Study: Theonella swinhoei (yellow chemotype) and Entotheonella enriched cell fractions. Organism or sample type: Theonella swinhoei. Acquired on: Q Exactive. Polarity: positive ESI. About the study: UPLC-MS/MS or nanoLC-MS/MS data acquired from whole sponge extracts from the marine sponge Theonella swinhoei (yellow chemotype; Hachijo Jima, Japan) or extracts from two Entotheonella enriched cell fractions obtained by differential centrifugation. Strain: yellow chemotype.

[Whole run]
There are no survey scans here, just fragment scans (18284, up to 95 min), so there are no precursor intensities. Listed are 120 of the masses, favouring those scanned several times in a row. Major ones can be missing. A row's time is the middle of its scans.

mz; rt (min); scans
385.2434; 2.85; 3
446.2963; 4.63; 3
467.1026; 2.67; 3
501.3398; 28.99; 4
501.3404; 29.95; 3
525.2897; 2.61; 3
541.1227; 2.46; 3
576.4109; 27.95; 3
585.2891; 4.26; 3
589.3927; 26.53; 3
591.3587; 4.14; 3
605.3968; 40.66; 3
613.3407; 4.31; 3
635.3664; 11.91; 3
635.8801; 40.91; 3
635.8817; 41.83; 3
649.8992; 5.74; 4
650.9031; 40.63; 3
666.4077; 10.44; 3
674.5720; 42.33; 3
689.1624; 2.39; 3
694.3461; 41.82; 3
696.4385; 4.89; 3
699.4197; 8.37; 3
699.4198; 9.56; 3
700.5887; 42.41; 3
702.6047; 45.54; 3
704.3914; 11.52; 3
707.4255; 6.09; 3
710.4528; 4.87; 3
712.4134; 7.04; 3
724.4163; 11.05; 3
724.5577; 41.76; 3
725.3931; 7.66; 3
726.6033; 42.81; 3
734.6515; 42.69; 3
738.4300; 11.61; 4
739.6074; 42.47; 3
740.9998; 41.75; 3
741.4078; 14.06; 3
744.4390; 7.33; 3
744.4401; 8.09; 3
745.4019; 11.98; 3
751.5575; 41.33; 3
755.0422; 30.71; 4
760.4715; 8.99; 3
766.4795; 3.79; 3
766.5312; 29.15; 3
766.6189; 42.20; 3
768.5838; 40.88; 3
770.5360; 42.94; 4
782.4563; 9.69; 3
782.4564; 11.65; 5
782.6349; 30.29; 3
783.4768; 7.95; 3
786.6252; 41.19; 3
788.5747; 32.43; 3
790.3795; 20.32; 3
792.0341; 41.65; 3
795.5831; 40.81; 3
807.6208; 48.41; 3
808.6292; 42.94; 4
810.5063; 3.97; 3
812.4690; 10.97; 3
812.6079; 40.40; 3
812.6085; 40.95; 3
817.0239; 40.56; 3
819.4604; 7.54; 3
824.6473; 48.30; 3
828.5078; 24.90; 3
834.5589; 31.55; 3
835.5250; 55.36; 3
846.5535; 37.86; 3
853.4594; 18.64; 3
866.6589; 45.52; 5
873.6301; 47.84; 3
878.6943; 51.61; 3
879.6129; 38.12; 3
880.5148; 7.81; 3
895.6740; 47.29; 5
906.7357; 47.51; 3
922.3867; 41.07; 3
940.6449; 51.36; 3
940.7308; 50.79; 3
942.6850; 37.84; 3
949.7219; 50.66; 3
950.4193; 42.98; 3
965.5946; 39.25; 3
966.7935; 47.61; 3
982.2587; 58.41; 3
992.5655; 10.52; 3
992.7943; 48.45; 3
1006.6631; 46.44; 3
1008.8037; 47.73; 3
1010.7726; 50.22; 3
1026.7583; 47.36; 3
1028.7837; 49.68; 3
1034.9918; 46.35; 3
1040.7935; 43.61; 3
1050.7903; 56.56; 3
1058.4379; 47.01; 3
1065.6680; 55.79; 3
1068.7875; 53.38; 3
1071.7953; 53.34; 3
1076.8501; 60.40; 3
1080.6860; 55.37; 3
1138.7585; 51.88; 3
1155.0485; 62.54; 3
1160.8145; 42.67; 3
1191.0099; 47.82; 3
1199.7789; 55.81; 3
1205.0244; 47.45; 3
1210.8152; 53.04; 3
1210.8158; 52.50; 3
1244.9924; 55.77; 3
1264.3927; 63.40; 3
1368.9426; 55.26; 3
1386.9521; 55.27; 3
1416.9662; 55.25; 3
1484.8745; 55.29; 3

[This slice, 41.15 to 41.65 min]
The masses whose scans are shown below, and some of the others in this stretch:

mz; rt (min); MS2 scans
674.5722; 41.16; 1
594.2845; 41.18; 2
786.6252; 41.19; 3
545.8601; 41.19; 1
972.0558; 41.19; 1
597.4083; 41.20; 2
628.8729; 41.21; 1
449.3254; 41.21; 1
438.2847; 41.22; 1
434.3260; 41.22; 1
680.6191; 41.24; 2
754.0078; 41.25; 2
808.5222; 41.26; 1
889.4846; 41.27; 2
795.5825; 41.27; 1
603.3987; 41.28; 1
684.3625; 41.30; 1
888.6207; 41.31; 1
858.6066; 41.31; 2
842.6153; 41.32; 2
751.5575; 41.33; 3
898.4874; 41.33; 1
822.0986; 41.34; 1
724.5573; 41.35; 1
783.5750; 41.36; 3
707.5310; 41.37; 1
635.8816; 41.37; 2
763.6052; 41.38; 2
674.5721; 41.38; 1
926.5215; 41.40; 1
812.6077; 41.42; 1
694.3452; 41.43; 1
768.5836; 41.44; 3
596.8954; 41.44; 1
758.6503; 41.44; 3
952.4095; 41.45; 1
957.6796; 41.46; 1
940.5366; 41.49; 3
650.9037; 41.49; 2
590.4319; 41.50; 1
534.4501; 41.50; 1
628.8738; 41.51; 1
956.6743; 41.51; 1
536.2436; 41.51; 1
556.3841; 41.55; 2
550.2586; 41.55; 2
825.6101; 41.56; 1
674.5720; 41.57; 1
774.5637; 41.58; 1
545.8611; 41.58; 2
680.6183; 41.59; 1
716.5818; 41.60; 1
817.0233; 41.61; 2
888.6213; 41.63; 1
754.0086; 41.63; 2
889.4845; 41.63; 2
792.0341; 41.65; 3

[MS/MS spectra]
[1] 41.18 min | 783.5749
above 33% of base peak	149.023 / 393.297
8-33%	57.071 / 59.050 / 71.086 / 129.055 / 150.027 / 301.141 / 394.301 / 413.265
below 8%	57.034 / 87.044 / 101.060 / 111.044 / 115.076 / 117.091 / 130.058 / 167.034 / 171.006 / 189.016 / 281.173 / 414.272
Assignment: Small ions: 71.086 C5H11+, 59.050 C3H7O+, 57.071 C4H9+, 57.034 C3H5O+.

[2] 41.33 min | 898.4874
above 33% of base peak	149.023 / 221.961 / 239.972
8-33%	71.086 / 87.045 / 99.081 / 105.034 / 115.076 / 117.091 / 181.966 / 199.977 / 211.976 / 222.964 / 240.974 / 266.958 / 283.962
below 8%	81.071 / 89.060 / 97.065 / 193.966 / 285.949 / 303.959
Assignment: Small ions: 89.060 C4H9O2+, 87.045 C4H7O2+, 81.071 C6H9+, 71.086 C5H11+.

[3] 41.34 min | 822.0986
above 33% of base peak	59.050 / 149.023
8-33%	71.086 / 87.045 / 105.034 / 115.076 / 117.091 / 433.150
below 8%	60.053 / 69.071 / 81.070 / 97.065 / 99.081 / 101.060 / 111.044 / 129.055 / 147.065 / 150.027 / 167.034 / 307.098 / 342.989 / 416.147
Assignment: Small ions: 87.045 C4H7O2+, 71.086 C5H11+, 59.050 C3H7O+.

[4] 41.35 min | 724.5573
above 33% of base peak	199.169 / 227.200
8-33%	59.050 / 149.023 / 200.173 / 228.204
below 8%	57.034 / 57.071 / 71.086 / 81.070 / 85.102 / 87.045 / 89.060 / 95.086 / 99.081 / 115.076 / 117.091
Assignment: Likely formula C38H74O11 ([M+NH4]+, ion C38H78NO11+). Likely class: Glycerolipids.
Peak assignments: 227.200 C14H27O2+ | 199.169 C12H23O2+ | 87.045 C4H7O2+ | 71.086 C5H11+ | 59.050 C3H7O+ | 57.071 C4H9+ | 57.034 C3H5O+

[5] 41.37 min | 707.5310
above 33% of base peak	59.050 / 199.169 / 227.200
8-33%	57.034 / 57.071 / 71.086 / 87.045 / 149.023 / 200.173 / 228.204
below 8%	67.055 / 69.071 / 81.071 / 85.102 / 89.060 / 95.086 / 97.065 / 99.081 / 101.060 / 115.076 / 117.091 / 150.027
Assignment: Appears at about the same time as scan 4, and the two masses fit one molecule, C38H74O11, as [M+NH4]+ there and [M+H]+ here. [M+H]+ of C38H74O11; a weak lead is CCCCCCCCCCCC(=O)OCCOCCOCCOCCOCCOCCOCCOCCOC(=O)CCCCCCCCC or something close to it.
Peak assignments: 227.200 C14H27O2+ | 199.169 C12H23O2+ | 117.091 C6H13O2+ | 115.076 C6H11O2+ | 95.086 C7H11+ | 87.045 C4H7O2+ | 71.086 C5H11+ | 59.050 C3H7O+ | 57.071 C4H9+ | 57.034 C3H5O+

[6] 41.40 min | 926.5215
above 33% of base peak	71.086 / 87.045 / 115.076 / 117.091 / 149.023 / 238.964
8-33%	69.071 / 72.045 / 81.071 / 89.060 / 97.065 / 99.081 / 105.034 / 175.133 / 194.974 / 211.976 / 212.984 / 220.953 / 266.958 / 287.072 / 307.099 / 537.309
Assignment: Small ions: 89.060 C4H9O2+, 87.045 C4H7O2+, 81.071 C6H9+, 72.045 C3H6NO+, 71.086 C5H11+, 69.071 C5H9+.

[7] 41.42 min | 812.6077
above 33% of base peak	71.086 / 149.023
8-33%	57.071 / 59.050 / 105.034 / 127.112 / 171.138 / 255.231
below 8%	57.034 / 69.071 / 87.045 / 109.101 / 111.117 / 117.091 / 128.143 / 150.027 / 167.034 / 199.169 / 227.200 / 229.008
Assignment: Small ions: 71.086 C5H11+, 69.071 C5H9+, 59.050 C3H7O+, 57.071 C4H9+.

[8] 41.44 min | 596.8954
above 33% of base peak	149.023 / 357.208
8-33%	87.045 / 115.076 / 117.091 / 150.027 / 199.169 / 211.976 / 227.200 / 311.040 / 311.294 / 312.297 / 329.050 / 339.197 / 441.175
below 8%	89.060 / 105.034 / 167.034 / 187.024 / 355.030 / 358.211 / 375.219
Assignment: Small ions: 89.060 C4H9O2+, 87.045 C4H7O2+.

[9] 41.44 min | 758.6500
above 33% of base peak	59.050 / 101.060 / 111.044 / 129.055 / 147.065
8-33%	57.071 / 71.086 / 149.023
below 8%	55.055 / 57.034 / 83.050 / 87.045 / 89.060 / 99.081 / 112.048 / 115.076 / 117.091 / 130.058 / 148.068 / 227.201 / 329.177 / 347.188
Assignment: Candidate ion formulas, none certain: C44H88NO8+, score 0.52. If right, neutral C44H87NO8, [M+H]+. Assuming C44H88NO8+: assigned product ions: 147.065 C6H11O4+, 129.055 C6H9O3+, 117.091 C6H13O2+, 115.076 C6H11O2+, 111.044 C6H7O2+, 101.060 C5H9O2+, 87.045 C4H7O2+, 71.086 C5H11+, 59.050 C3H7O+, 57.071 C4H9+, 57.034 C3H5O+.

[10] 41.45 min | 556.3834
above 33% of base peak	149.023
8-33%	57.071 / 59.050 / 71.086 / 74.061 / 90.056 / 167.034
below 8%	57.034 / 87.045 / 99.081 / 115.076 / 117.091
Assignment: Small ions: 90.056 C3H8NO2+, 87.045 C4H7O2+, 74.061 C3H8NO+, 71.086 C5H11+, 59.050 C3H7O+, 57.071 C4H9+, 57.034 C3H5O+.

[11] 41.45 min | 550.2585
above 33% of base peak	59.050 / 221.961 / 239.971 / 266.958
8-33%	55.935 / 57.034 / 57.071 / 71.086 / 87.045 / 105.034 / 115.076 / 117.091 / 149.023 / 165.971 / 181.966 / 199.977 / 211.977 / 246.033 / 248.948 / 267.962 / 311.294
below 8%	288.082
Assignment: Small ions: 87.045 C4H7O2+, 71.086 C5H11+, 59.050 C3H7O+, 57.071 C4H9+, 57.034 C3H5O+.

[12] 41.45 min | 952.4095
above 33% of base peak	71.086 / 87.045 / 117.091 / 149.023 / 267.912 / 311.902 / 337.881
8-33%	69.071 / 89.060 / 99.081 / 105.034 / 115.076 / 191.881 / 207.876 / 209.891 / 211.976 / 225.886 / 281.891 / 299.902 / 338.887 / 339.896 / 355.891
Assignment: Small ions: 89.060 C4H9O2+, 87.045 C4H7O2+, 71.086 C5H11+, 69.071 C5H9+.

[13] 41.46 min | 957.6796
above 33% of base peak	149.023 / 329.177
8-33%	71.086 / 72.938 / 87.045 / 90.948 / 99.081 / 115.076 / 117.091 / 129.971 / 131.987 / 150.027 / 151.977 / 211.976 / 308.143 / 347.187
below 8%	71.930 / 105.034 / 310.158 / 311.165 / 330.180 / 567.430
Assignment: Small ions: 87.045 C4H7O2+, 71.086 C5H11+.

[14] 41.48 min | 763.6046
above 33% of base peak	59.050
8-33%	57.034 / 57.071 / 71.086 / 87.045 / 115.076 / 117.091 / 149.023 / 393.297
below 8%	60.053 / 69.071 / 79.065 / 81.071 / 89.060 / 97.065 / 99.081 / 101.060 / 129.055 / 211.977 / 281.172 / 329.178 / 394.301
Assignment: Small ions: 87.045 C4H7O2+, 71.086 C5H11+, 59.050 C3H7O+, 57.071 C4H9+, 57.034 C3H5O+.

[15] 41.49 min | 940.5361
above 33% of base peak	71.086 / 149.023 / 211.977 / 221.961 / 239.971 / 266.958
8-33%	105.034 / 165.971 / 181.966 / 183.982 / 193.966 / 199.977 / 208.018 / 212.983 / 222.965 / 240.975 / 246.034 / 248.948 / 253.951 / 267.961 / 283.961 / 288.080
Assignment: Small ions: 71.086 C5H11+.

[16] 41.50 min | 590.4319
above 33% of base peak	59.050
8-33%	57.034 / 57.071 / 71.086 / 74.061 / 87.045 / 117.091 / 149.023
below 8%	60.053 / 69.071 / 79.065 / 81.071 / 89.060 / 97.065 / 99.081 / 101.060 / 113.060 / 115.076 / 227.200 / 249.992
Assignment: Small ions: 89.060 C4H9O2+, 87.045 C4H7O2+, 74.061 C3H8NO+, 71.086 C5H11+, 59.050 C3H7O+, 57.071 C4H9+, 57.034 C3H5O+.

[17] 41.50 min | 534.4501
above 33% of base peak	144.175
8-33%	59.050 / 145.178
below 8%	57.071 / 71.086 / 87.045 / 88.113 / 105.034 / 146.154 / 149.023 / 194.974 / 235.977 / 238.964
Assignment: Ion formula probably C33H60NO4+.
Peak assignments: 144.175 C9H22N+ | 88.113 C5H14N+ | 59.050 C3H7O+

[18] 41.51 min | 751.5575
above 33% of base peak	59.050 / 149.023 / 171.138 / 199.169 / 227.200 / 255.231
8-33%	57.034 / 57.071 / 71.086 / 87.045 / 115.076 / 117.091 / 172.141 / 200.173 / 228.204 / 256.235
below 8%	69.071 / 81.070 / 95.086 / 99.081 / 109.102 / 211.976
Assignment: Ion formula probably C40H79O12+.
Peak assignments: 255.231 C16H31O2+ | 227.200 C14H27O2+ | 199.169 C12H23O2+ | 171.138 C10H19O2+ | 117.091 C6H13O2+ | 115.076 C6H11O2+ | 109.102 C8H13+ | 99.081 C6H11O+ | 95.086 C7H11+ | 87.045 C4H7O2+ | 81.070 C6H9+ | 71.086 C5H11+ | 69.071 C5H9+ | 59.050 C3H7O+ | 57.071 C4H9+ | 57.034 C3H5O+
Structure candidates for C40H78O12 [M+H]+, most likely first: CCCCCCCCCCCCCC(=O)OCCOCCOCCOCCOCCOCCOCCOCCOCCOC(=O)CCCCCCC (in silico): 23% | other: 77%

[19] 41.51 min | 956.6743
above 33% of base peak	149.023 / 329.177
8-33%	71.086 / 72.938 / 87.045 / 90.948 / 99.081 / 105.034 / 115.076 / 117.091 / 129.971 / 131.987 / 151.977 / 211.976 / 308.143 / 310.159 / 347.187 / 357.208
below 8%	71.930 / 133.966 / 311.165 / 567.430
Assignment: Small ions: 87.045 C4H7O2+, 71.086 C5H11+.

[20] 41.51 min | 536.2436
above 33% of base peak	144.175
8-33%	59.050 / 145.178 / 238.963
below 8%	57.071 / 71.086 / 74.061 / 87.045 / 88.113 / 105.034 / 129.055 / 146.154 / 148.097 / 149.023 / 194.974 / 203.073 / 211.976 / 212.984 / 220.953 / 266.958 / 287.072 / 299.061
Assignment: Small ions: 146.154 C8H20NO+, 144.175 C9H22N+, 88.113 C5H14N+, 71.086 C5H11+, 59.050 C3H7O+, 57.071 C4H9+.

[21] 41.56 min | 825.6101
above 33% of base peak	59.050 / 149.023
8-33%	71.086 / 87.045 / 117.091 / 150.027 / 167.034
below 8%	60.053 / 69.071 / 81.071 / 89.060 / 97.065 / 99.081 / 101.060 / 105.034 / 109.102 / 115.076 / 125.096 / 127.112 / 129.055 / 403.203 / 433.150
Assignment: Small ions: 87.045 C4H7O2+, 71.086 C5H11+, 69.071 C5H9+, 59.050 C3H7O+.

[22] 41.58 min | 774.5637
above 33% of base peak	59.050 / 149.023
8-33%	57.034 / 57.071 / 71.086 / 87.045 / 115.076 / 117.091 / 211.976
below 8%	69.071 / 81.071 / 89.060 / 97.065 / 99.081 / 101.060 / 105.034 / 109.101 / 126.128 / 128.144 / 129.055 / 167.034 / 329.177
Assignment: Small ions: 87.045 C4H7O2+, 71.086 C5H11+, 69.071 C5H9+, 59.050 C3H7O+, 57.071 C4H9+, 57.034 C3H5O+.

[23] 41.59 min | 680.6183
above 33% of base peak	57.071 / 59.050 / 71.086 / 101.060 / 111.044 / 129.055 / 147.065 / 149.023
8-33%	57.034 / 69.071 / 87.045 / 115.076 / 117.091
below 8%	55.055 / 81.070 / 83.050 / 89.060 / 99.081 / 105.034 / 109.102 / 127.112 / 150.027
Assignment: Small ions: 89.060 C4H9O2+, 87.045 C4H7O2+, 81.070 C6H9+, 71.086 C5H11+, 69.071 C5H9+, 59.050 C3H7O+, 57.071 C4H9+, 57.034 C3H5O+, 55.055 C4H7+.

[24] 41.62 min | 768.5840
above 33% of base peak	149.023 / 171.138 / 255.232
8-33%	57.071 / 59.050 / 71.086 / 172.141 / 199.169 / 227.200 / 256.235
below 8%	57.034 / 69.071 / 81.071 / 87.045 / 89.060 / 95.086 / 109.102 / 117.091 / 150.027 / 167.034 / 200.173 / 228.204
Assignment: Likely formula C40H78O12 ([M+NH4]+, ion C40H82NO12+). This scan alone may not settle the call.
Peak assignments: 255.232 C16H31O2+ | 227.200 C14H27O2+ | 199.169 C12H23O2+ | 171.138 C10H19O2+ | 89.060 C4H9O2+ | 87.045 C4H7O2+ | 71.086 C5H11+ | 59.050 C3H7O+ | 57.071 C4H9+
Structure candidates for C40H78O12 [M+NH4]+, most likely first: CCCCCCCCCCCC(=O)OCCOCCOCCOCCOCCOCCOCCOCCOCCOC(=O)CCCCCCCCC: 32% | CCCCCCCCCCCCCC(=O)OCCOCCOCCOCCOCCOCCOCCOCCOCCOC(=O)CCCCCCC (in silico): 6% | other: 62%

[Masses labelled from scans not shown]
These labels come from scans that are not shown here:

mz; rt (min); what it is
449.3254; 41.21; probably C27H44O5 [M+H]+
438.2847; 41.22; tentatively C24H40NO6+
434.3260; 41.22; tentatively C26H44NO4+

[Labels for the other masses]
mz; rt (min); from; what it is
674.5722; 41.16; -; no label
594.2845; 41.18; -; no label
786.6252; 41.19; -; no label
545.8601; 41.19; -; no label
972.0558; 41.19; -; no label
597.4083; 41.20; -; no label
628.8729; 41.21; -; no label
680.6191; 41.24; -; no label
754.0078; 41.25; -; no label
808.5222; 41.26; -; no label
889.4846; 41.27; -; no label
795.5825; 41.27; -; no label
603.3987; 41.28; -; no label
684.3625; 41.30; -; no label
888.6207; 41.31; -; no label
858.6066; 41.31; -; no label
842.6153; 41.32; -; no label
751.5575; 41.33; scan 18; tentatively C40H79O12+
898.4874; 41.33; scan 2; no label
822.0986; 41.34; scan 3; no label
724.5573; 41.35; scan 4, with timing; probably [M+NH4]+ of the molecule that gives 707.5310 (C38H74O11), usually a lab contaminant
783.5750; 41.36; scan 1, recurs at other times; no label (perhaps background, or a peak's tail)
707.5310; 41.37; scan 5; tentatively CCCCCCCCCCCC(=O)OCCOCCOCCOCCOCCOCCOCCOCCOC(=O)CCCCCCCCC or an isomer, C38H74O11 [M+H]+, usually a lab contaminant
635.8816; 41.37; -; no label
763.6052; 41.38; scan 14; no label
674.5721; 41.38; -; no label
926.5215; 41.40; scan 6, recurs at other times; no label (perhaps background, or a peak's tail)
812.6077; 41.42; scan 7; no label
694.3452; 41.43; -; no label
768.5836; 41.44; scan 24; probably C40H78O12 [M+NH4]+
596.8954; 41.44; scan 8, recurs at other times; no label (perhaps background, or a peak's tail)
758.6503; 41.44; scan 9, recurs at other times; no label (perhaps background, or a peak's tail)
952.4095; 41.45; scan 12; no label
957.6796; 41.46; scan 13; no label
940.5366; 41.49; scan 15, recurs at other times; no label (perhaps background, or a peak's tail)
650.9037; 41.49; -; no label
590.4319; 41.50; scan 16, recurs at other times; no label (perhaps background, or a peak's tail)
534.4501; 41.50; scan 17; tentatively C33H60NO4+
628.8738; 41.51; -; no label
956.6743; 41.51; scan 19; no label
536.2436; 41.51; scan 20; no label
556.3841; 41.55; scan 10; no label
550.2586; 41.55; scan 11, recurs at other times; no label (perhaps background, or a peak's tail)
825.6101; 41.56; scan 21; no label
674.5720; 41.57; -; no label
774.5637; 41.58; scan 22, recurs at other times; no label (perhaps background, or a peak's tail)
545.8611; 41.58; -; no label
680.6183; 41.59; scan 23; no label
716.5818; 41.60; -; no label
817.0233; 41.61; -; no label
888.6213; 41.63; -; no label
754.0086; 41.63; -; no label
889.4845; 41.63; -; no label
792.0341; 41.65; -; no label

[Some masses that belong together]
- At 41.37 min, 2 masses probably come from one molecule, tentatively CCCCCCCCCCCC(=O)OCCOCCOCCOCCOCCOCCOCCOCCOC(=O)CCCCCCCCC or an isomer (C38H74O11), usually a lab contaminant: 707.5310 [M+H]+ and 724.5573 [M+NH4]+.